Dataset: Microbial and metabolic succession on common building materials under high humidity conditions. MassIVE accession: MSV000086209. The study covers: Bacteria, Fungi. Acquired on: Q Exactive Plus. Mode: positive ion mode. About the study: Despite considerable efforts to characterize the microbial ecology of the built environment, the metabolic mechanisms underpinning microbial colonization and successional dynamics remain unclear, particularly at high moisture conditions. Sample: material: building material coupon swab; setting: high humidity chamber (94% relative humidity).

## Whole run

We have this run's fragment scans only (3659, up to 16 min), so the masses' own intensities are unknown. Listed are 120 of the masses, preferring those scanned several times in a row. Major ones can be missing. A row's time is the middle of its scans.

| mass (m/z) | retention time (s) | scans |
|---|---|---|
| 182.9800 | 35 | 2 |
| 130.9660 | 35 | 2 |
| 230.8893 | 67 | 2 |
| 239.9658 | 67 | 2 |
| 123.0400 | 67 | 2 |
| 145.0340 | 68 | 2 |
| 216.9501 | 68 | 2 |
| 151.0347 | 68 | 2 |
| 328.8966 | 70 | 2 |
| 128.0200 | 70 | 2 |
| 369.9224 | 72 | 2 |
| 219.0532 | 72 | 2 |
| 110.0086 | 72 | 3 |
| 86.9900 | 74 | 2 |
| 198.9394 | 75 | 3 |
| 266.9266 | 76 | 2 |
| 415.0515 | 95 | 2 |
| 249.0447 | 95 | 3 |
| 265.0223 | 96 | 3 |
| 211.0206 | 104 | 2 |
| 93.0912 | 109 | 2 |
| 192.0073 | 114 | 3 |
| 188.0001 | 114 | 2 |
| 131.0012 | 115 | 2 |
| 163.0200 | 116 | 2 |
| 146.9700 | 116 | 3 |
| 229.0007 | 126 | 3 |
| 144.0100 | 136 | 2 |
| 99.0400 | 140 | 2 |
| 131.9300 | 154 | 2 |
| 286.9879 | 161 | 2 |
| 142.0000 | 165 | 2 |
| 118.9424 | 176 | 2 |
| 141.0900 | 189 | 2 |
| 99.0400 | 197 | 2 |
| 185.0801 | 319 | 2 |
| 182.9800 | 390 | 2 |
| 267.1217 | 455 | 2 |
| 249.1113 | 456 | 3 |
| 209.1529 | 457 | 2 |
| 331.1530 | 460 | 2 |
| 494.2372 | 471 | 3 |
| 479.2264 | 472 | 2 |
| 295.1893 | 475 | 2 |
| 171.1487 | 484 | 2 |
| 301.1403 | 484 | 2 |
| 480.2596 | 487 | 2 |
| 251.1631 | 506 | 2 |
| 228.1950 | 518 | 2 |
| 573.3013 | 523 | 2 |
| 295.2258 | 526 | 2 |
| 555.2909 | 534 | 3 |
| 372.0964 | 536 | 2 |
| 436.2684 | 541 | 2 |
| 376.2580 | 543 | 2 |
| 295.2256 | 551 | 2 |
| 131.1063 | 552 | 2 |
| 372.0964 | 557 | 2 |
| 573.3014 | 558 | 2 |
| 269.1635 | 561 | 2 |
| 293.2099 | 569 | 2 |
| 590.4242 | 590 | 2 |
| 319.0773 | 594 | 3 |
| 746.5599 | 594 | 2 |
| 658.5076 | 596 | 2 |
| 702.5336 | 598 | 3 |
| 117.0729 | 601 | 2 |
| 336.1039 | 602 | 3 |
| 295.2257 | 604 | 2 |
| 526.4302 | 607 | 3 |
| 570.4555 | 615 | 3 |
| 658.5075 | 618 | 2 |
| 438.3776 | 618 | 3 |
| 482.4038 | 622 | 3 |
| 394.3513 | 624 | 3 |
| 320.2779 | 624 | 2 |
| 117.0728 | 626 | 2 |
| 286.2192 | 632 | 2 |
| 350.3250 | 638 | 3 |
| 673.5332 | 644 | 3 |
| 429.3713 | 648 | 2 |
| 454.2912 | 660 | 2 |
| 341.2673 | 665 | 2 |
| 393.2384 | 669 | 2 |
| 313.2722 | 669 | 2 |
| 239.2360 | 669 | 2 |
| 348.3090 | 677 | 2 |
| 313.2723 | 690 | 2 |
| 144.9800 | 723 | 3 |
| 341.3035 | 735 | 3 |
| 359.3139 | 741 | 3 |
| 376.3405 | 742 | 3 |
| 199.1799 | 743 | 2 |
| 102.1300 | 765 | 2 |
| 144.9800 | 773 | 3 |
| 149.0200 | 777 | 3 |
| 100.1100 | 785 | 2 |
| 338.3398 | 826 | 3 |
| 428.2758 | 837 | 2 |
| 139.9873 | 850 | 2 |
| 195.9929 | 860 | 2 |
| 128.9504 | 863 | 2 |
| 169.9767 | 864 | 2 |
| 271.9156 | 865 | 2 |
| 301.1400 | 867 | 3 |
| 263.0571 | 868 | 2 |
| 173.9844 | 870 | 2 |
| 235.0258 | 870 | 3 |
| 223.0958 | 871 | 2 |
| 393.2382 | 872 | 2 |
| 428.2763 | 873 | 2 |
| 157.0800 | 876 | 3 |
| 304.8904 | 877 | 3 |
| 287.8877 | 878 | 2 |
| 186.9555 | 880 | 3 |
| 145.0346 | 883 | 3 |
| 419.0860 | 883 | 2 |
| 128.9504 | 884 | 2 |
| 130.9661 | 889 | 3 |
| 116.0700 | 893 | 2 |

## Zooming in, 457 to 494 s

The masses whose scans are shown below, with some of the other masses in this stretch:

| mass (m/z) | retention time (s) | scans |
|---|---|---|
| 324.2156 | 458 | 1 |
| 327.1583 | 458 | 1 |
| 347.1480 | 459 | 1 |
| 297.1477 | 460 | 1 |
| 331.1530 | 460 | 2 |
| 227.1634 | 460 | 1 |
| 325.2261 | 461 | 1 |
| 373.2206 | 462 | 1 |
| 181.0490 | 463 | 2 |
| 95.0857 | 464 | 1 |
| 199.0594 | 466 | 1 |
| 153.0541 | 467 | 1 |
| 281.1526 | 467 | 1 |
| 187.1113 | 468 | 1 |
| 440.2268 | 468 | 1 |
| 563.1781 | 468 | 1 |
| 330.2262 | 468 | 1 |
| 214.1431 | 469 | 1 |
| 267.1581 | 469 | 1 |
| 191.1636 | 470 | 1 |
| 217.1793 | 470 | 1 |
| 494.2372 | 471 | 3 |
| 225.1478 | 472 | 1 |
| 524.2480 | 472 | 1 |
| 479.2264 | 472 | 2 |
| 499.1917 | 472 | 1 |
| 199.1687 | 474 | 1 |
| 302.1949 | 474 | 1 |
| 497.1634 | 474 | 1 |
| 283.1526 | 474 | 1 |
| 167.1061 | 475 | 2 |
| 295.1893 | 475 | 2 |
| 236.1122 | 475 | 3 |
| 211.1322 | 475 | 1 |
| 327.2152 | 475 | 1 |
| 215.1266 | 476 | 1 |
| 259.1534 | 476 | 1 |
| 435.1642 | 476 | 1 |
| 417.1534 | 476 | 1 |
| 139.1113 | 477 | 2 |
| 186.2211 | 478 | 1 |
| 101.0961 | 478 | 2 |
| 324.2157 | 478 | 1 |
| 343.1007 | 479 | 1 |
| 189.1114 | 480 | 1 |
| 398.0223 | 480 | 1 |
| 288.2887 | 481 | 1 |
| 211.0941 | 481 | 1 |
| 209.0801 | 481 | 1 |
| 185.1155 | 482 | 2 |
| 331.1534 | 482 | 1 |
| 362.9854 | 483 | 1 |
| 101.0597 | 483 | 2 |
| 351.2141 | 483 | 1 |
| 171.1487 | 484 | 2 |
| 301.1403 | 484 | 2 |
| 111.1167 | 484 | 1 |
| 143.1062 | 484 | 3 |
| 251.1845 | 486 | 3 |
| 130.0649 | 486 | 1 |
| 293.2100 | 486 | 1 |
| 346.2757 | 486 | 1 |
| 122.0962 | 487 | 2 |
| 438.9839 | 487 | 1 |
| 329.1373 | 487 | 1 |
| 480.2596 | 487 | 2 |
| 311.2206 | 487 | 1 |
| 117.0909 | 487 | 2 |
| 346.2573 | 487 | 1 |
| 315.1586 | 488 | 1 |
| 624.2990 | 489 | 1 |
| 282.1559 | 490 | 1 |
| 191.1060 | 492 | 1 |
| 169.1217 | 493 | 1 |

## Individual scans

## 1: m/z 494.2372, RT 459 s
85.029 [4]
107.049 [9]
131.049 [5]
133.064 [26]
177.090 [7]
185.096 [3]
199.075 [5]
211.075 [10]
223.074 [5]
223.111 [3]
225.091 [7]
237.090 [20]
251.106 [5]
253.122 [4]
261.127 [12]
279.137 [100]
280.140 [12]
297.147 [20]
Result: Likely formula C25H32O9 ([M+NH4]+, ion C25H36NO9+). Some main peaks are unassigned, so the spectrum may be mixed.

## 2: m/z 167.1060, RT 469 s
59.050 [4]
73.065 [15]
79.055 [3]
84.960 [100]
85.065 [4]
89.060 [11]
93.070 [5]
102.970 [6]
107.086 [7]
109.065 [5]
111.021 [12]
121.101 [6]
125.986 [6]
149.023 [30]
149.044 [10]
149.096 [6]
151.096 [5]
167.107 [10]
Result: Likely formula C10H14O2 ([M+H]+, ion C10H15O2+). Some main peaks are unassigned, so the spectrum may be mixed.

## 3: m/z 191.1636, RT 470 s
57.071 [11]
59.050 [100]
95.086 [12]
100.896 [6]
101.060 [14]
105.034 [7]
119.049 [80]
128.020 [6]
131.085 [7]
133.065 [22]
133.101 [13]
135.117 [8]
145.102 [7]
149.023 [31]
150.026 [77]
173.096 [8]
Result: Tentative composition C10H23O3+. Some main peaks are unassigned, so the spectrum may be mixed.

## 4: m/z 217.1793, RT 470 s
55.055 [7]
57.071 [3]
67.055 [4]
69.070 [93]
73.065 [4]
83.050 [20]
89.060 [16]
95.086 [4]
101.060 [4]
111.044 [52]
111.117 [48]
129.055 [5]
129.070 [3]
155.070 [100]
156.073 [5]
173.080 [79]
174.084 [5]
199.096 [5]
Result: Likely formula C12H24O3 ([M+H]+, ion C12H25O3+).

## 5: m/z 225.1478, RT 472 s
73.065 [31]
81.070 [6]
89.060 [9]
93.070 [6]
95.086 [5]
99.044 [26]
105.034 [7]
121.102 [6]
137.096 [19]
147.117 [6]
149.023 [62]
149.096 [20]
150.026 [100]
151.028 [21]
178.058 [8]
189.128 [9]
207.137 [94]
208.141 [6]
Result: Likely formula C13H20O3 ([M+H]+, ion C13H21O3+).
Annotated peaks:
- 207.137: C13H19O2+ loss of H2O
- 189.128: C13H17O+ loss of 2 H2O
- 149.096: C10H13O+ loss of C3H8O2
- 147.117: C11H15+ loss of C2H6O3
- 137.096: C9H13O+ loss of C4H8O2
- 121.102: C9H13+
- 105.034: C7H5O+
- 99.044: C5H7O2+
- 95.086: C7H11+
- 93.070: C7H9+
- 81.070: C6H9+
- 73.065: C4H9O+

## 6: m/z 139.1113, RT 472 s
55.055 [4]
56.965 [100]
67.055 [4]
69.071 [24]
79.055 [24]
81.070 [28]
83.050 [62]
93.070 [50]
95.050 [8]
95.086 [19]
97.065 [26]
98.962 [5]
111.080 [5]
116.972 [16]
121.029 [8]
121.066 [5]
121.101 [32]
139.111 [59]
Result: The ion is C9H15O+.
Annotated peaks:
- 139.111: C9H15O+ (precursor)
- 121.101: C9H13+ loss of H2O
- 111.080: C7H11O+ loss of C2H4
- 97.065: C6H9O+ loss of C3H6
- 95.086: C7H11+ loss of C2H4O
- 95.050: C6H7O+ loss of C3H8
- 93.070: C7H9+ loss of C2H6O
- 83.050: C5H7O+ loss of C4H8
- 81.070: C6H9+ loss of C3H6O
- 79.055: C6H7+ loss of C3H8O
- 69.071: C5H9+ loss of C4H6O
- 55.055: C4H7+ loss of C5H8O

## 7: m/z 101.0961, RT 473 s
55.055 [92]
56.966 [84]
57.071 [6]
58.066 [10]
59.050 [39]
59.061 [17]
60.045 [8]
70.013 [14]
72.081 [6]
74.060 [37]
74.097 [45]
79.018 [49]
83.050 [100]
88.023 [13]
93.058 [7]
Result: Tentative composition C6H13O+. This scan alone may not settle the call. Some main peaks are unassigned, so the spectrum may be mixed.

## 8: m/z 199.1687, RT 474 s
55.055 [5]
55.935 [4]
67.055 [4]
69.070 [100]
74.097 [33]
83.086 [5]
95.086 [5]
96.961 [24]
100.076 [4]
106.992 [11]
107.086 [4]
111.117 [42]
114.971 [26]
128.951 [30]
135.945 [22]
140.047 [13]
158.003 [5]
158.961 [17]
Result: Likely formula C12H22O2 ([M+H]+, ion C12H23O2+). Some main peaks are unassigned, so the spectrum may be mixed.

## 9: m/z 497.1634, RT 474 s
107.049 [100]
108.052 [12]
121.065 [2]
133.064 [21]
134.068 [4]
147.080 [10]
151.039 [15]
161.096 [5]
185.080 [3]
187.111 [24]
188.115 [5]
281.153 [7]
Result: Likely formula C23H28O12 ([M+H]+, ion C23H29O12+). Class: Tannins. This scan alone may not settle the call.
Annotated peaks:
- 281.153: C19H21O2+
- 187.111: C13H15O+
- 161.096: C11H13O+
- 151.039: C8H7O3+
- 147.080: C10H11O+
- 133.064: C9H9O+
- 107.049: C7H7O+
Chance of each structure for C23H28O12 [M+H]+:
- COc1cc(C(=O)OCC2OC(Oc3cc(OC)c(OC)c(OC)c3)C(O)C(O)C2O)ccc1O, p=11%
- none of these, p=89%

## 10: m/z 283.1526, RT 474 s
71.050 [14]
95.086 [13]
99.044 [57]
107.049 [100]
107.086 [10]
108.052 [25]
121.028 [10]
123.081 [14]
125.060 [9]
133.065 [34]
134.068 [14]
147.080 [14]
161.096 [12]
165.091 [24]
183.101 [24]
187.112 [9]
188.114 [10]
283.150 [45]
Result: Likely formula C15H22O5 ([M+H]+, ion C15H23O5+). This scan alone may not settle the call.
Annotated peaks:
- 187.112: C13H15O+
- 183.101: C10H15O3+
- 165.091: C10H13O2+
- 161.096: C11H13O+
- 147.080: C10H11O+
- 133.065: C9H9O+
- 125.060: C7H9O2+
- 123.081: C8H11O+
- 121.028: C7H5O2+
- 107.086: C8H11+
- 107.049: C7H7O+
- 99.044: C5H7O2+
- 95.086: C7H11+
- 71.050: C4H7O+
Chance of each structure for C15H22O5 [M+H]+:
- artemisinin, CC1CCC2C(C)C(=O)OC3OC4(C)CCC1C32OO4, p=41%
- CCC1C(=O)OC2OC3(C)CCC4CCCC1C42OO3, p=9%
- CC1CCC2C(C)C(=O)OC23C2OOC(C)(CCC13)O2, p=8%
- CC1CCC2C(C)C(=O)OC3OC4CC1C32OC4(C)O, p=8%
- CC1CCC2CC(=O)OC3(C)OC4(C)CCC1C23OO4, p=3%
- none of these, p=31%

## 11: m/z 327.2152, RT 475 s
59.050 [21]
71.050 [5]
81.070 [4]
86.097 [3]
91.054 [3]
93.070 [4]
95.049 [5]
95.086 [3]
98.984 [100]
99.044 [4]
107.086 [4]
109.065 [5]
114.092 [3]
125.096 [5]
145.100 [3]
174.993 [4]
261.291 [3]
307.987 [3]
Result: Tentative composition C18H31O5+. Another ion of the same compound would help confirm this. Some main peaks are unassigned, so the spectrum may be mixed.

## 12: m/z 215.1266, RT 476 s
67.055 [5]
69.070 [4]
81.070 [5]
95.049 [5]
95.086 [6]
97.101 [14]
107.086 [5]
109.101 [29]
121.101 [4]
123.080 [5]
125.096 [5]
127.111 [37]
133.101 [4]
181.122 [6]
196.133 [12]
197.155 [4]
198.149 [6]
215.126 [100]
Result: Mass differences fit C6H10O4 to 69.070. Candidate ion formulas, none certain: C11H19O4+ 0.54. If C11H19O4+: assigned product ions: 133.101 C10H13+, 127.111 C8H15O+, 125.096 C8H13O+, 123.080 C8H11O+, 121.101 C9H13+, 109.101 C8H13+, 107.086 C8H11+, 97.101 C7H13+, 95.086 C7H11+, 95.049 C6H7O+, 81.070 C6H9+, 69.070 C5H9+, 67.055 C5H7+. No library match.

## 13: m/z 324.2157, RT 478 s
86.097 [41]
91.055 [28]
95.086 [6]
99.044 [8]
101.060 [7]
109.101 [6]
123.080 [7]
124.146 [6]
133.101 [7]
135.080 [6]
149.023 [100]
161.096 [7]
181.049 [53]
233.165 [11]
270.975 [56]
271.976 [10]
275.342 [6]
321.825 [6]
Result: Tentative composition C18H30NO4+. Class: Benzene and substituted derivatives.
Annotated peaks:
- 181.049: C9H9O4+
- 161.096: C11H13O+
- 149.023: C8H5O3+
- 135.080: C9H11O+
- 133.101: C10H13+
- 123.080: C8H11O+
- 109.101: C8H13+
- 101.060: C5H9O2+
- 99.044: C5H7O2+
- 95.086: C7H11+
- 91.055: C7H7+
- 86.097: C5H12N+

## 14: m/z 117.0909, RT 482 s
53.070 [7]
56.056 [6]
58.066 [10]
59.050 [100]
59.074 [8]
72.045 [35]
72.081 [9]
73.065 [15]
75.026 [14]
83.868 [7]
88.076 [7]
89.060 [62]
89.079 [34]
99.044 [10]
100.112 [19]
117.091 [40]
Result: Tentative composition C6H13O2+. Possibly formed in the source.
Annotated peaks:
- 117.091: C6H13O2+ (precursor)
- 89.060: C4H9O2+ loss of C2H4
- 73.065: C4H9O+ loss of C2H4O
- 59.050: C3H7O+ loss of C3H6O

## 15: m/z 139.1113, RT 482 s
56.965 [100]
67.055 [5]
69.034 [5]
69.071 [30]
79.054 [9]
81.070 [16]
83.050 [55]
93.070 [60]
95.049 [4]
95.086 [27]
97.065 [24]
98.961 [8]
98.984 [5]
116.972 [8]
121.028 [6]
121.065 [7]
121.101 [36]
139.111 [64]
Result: The ion is C9H15O+.
Annotated peaks:
- 139.111: C9H15O+ (precursor)
- 121.101: C9H13+ loss of H2O
- 97.065: C6H9O+ loss of C3H6
- 95.086: C7H11+ loss of C2H4O
- 95.049: C6H7O+ loss of C3H8
- 93.070: C7H9+ loss of C2H6O
- 83.050: C5H7O+ loss of C4H8
- 81.070: C6H9+ loss of C3H6O
- 79.054: C6H7+ loss of C3H8O
- 69.071: C5H9+ loss of C4H6O
- 69.034: C4H5O+ loss of C5H10
- 67.055: C5H7+ loss of C4H8O

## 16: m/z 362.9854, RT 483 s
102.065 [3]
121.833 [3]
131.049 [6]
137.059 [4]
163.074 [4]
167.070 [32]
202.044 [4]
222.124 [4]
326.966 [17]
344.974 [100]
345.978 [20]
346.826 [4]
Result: Mass differences fit H2O to 344.974, 2 H2O to 326.966. Candidate ion formulas, none certain: C16H12BrO5+ 0.49. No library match.

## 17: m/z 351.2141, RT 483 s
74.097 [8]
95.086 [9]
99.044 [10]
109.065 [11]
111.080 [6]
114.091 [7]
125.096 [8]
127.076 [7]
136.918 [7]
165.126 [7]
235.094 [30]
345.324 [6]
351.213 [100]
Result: Fragments with one fitting formula: 127.076 C7H11O2+, 99.044 C5H7O2+, 95.086 C7H11+, 74.097 C4H12N+. No formula scored well. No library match.

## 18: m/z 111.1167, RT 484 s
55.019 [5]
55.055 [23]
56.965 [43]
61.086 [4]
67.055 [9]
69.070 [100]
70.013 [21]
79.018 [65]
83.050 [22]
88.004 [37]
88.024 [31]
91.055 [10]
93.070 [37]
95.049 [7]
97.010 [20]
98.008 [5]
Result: The ion is C8H15+. This scan alone may not settle the call. Some main peaks are unassigned, so the spectrum may be mixed.

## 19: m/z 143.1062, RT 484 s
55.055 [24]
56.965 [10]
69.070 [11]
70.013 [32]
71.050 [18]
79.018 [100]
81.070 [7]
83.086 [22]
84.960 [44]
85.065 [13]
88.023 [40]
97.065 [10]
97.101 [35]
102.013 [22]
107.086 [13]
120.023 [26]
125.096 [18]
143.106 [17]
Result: Likely formula C8H14O2 ([M+H]+, ion C8H15O2+). Some main peaks are unassigned, so the spectrum may be mixed.

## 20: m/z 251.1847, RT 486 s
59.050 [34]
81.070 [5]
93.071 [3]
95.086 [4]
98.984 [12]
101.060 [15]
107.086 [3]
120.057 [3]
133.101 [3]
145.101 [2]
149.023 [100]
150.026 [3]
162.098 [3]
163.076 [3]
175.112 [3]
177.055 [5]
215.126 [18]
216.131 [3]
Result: Fragments with one fitting formula: 59.050 C3H7O+. No formula scored well. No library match.

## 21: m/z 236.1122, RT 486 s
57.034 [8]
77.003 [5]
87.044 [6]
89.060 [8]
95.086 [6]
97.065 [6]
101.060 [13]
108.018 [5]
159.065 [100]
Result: [M+NH4]+ of C9H14O6, probably triacetin, CC(=O)OCC(COC(C)=O)OC(C)=O. Class: Carboxylic acids and derivatives.
Annotated peaks:
- 159.065: C7H11O4+ loss of C2H7NO2
- 101.060: C5H9O2+
- 97.065: C6H9O+
- 95.086: C7H11+
- 89.060: C4H9O2+
- 87.044: C4H7O2+
- 57.034: C3H5O+
Chance of each structure for C9H14O6 [M+NH4]+:
- triacetin, CC(=O)OCC(COC(C)=O)OC(C)=O, p=73%
- 1,1-diacetyloxypropan-2-yl acetate, CC(=O)OC(C)C(OC(C)=O)OC(C)=O, p=6%
- none of these, p=21%

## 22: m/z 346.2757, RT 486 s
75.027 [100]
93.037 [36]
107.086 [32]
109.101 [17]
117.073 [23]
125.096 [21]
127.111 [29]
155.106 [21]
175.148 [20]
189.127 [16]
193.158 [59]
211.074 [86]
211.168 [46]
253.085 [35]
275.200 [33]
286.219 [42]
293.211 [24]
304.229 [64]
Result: Mass differences fit C3H6 to 304.229. Fragments with one fitting formula: 109.101 C8H13+, 107.086 C8H11+. No formula scored well. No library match.

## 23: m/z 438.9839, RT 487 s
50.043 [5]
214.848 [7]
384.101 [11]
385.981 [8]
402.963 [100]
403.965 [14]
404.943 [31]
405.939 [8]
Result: Reads as inorganic or metal-containing ion.

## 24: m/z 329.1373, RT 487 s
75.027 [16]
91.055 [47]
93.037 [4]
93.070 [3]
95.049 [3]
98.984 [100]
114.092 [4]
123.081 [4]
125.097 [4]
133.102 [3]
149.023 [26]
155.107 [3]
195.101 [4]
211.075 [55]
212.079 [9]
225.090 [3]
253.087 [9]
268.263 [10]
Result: Likely formula C19H20O5 ([M+H]+, ion C19H21O5+).
Annotated peaks:
- 253.087: C16H13O3+ loss of C3H8O2
- 211.075: C14H11O2+
- 195.101: C11H15O3+
- 149.023: C8H5O3+
- 123.081: C8H11O+
- 91.055: C7H7+

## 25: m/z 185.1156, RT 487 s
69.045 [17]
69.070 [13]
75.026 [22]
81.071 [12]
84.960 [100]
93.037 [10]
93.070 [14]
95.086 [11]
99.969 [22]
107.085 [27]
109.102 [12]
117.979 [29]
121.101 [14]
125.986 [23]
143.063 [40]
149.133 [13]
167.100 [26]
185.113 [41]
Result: The ion is C10H17O3+. This scan alone may not settle the call. Some main peaks are unassigned, so the spectrum may be mixed.

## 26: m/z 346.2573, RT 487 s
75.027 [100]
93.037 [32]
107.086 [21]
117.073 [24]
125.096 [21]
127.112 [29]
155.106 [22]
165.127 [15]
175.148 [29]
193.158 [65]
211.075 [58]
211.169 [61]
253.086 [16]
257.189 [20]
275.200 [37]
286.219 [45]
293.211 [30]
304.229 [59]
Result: Fragments with one fitting formula: 107.086 C8H11+. No formula scored well. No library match.

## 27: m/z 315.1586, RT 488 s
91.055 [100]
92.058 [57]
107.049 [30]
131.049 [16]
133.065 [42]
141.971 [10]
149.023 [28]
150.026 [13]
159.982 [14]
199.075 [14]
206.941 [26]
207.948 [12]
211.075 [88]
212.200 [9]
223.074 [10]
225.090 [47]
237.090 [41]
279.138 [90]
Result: Tentatively Oc1ccc2cc1Oc1ccc(cc1)CCC(O)CC(O)CC2 or a related isomer (C19H22O4, [M+H]+).
Annotated peaks:
- 279.138: C19H19O2+ loss of 2 H2O
- 237.090: C16H13O2+
- 225.090: C15H13O2+ loss of C4H10O2
- 211.075: C14H11O2+
- 199.075: C13H11O2+
- 149.023: C8H5O3+
- 133.065: C9H9O+
- 131.049: C9H7O+
- 107.049: C7H7O+
- 91.055: C7H7+
Chance of each structure for C19H22O4 [M+H]+:
- Oc1ccc2cc1Oc1ccc(cc1)CCC(O)CC(O)CC2, p=22%
- Oc1ccc2cc1Oc1ccc(cc1)C(O)CC(O)CCCC2, p=5%
- none of these, p=73%

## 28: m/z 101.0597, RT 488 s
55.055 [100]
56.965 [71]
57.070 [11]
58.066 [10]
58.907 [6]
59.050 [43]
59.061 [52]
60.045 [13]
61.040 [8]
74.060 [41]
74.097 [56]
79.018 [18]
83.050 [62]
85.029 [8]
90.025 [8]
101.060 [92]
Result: Likely formula C5H8O2 ([M+H]+, ion C5H9O2+).

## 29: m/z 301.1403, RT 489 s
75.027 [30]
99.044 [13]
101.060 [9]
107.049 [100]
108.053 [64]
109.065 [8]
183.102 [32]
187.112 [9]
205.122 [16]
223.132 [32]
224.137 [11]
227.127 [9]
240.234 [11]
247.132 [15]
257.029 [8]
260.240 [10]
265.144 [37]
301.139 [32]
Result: Likely formula C16H22O4 ([M+Na]+, ion C16H22NaO4+).
Annotated peaks:
- 301.139: C16H22NaO4+ (precursor)
- 265.144: C15H21O4+ loss of CHNa
- 227.127: C12H19O4+ loss of C4H3Na
- 223.132: C13H19O3+ loss of C3H3NaO
- 205.122: C13H17O2+ loss of C3H5NaO2
- 187.112: C13H15O+
- 183.102: C10H15O3+
- 109.065: C7H9O+
- 107.049: C7H7O+
- 101.060: C5H9O2+
- 99.044: C5H7O2+

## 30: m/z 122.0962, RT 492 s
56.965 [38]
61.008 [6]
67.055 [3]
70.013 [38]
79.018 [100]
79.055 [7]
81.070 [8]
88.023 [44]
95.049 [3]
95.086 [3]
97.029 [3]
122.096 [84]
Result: The ion is C8H12N+. This scan alone may not settle the call. Some main peaks are unassigned, so the spectrum may be mixed.

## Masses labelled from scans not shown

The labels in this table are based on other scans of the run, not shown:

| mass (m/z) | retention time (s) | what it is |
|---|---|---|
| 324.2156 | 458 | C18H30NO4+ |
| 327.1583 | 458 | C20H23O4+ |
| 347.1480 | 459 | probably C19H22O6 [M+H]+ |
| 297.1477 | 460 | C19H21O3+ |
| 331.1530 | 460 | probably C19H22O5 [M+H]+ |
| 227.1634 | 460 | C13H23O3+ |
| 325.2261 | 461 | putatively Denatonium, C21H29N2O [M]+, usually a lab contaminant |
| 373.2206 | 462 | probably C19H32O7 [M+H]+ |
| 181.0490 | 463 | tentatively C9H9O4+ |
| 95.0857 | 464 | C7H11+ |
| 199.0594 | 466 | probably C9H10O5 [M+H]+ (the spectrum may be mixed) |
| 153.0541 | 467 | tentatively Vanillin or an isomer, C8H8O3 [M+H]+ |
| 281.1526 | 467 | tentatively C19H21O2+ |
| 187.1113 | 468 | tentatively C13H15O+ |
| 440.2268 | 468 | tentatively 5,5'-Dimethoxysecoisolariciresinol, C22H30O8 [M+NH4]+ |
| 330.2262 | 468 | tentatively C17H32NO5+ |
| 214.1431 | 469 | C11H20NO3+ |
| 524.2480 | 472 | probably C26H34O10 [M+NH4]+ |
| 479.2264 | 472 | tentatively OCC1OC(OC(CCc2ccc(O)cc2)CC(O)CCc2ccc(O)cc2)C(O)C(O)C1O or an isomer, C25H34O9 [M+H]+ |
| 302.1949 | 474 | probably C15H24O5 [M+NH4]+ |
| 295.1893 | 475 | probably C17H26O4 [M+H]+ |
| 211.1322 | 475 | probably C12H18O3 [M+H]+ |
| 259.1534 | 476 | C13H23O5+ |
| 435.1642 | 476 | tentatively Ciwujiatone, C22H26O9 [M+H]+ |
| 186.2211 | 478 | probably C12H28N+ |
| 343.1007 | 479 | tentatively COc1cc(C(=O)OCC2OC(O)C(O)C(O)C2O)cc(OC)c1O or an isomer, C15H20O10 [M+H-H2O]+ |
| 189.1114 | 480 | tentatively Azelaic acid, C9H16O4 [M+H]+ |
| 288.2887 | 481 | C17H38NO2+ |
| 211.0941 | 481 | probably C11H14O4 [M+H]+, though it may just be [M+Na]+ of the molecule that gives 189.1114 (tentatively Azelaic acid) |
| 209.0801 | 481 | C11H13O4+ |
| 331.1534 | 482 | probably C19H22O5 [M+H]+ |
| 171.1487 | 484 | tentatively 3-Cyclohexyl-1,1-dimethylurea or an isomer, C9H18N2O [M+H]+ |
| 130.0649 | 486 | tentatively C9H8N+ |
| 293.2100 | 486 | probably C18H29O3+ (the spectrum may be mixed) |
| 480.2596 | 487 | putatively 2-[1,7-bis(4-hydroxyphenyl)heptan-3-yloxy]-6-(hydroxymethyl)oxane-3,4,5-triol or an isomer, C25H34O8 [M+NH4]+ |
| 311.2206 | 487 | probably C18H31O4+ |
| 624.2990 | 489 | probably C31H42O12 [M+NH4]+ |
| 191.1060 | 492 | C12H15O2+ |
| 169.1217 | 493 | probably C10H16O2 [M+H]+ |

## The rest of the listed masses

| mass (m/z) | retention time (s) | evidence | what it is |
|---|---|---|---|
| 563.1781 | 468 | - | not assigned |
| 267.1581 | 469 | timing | probably [M+H-H2O]+ of the molecule that gives 302.1949 (C15H24O5) |
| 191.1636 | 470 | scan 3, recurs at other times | tentatively C10H23O3+ (the spectrum may be mixed) (perhaps background, or a peak's tail) |
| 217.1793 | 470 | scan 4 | probably C12H24O3 [M+H]+ |
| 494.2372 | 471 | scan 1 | probably C25H32O9 [M+NH4]+ (the spectrum may be mixed) |
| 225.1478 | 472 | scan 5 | probably C13H20O3 [M+H]+ |
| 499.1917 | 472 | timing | probably [M+Na]+ of the molecule that gives 494.2372 (C25H32O9) |
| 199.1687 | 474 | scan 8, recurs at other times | probably C12H22O2 [M+H]+ (the spectrum may be mixed) (perhaps background, or a peak's tail) |
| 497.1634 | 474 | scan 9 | probably C23H28O12 [M+H]+ |
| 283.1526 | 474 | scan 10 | probably C15H22O5 [M+H]+ |
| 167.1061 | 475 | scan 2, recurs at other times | probably C10H14O2 [M+H]+ (the spectrum may be mixed) (perhaps background, or a peak's tail) |
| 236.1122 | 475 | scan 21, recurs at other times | likely triacetin, C9H14O6 [M+NH4]+ (perhaps background, or a peak's tail) |
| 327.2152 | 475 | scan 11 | tentatively C18H31O5+ (the spectrum may be mixed) |
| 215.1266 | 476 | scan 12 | not assigned |
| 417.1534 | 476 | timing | probably [M+H-H2O]+ of the molecule that gives 435.1642 (tentatively Ciwujiatone) |
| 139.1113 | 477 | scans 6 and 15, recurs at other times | C9H15O+ (perhaps background, or a peak's tail) |
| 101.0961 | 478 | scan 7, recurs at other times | tentatively C6H13O+ (the spectrum may be mixed) (perhaps background, or a peak's tail) |
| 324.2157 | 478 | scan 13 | tentatively C18H30NO4+ |
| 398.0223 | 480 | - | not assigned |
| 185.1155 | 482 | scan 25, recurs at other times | probably C10H17O3+ (the spectrum may be mixed) (perhaps background, or a peak's tail) |
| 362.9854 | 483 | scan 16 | not assigned |
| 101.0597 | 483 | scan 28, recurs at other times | probably C5H8O2 [M+H]+ (perhaps background, or a peak's tail) |
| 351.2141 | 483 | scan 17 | not assigned |
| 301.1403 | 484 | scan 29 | probably C16H22O4 [M+Na]+ |
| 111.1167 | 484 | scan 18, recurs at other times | probably C8H15+ (the spectrum may be mixed) (perhaps background, or a peak's tail) |
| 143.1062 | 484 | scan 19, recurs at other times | probably C8H14O2 [M+H]+ (the spectrum may be mixed) (perhaps background, or a peak's tail) |
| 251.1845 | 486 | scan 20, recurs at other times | not assigned (perhaps background, or a peak's tail) |
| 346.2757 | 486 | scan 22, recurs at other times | not assigned (perhaps background, or a peak's tail) |
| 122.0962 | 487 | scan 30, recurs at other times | probably C8H12N+ (the spectrum may be mixed) (perhaps background, or a peak's tail) |
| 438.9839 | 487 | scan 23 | probably an inorganic or metal-containing ion |
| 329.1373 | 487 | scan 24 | probably C19H20O5 [M+H]+ |
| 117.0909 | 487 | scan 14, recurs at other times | tentatively C6H13O2+ (perhaps background, or a peak's tail) |
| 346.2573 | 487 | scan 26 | not assigned |
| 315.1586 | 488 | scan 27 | tentatively Oc1ccc2cc1Oc1ccc(cc1)CCC(O)CC(O)CC2 or an isomer, C19H22O4 [M+H]+ |
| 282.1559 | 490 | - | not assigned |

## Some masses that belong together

- At 471 s, 2 masses probably come from one molecule, C25H32O9: 494.2372 [M+NH4]+ and 499.1917 [M+Na]+.
- At 474 s, 2 masses probably come from one molecule, C15H24O5: 302.1949 [M+NH4]+ and 267.1581 [M+H-H2O]+.
- At 476 s, 2 masses probably come from one molecule, tentatively Ciwujiatone (C22H26O9): 435.1642 [M+H]+ and 417.1534 [M+H-H2O]+.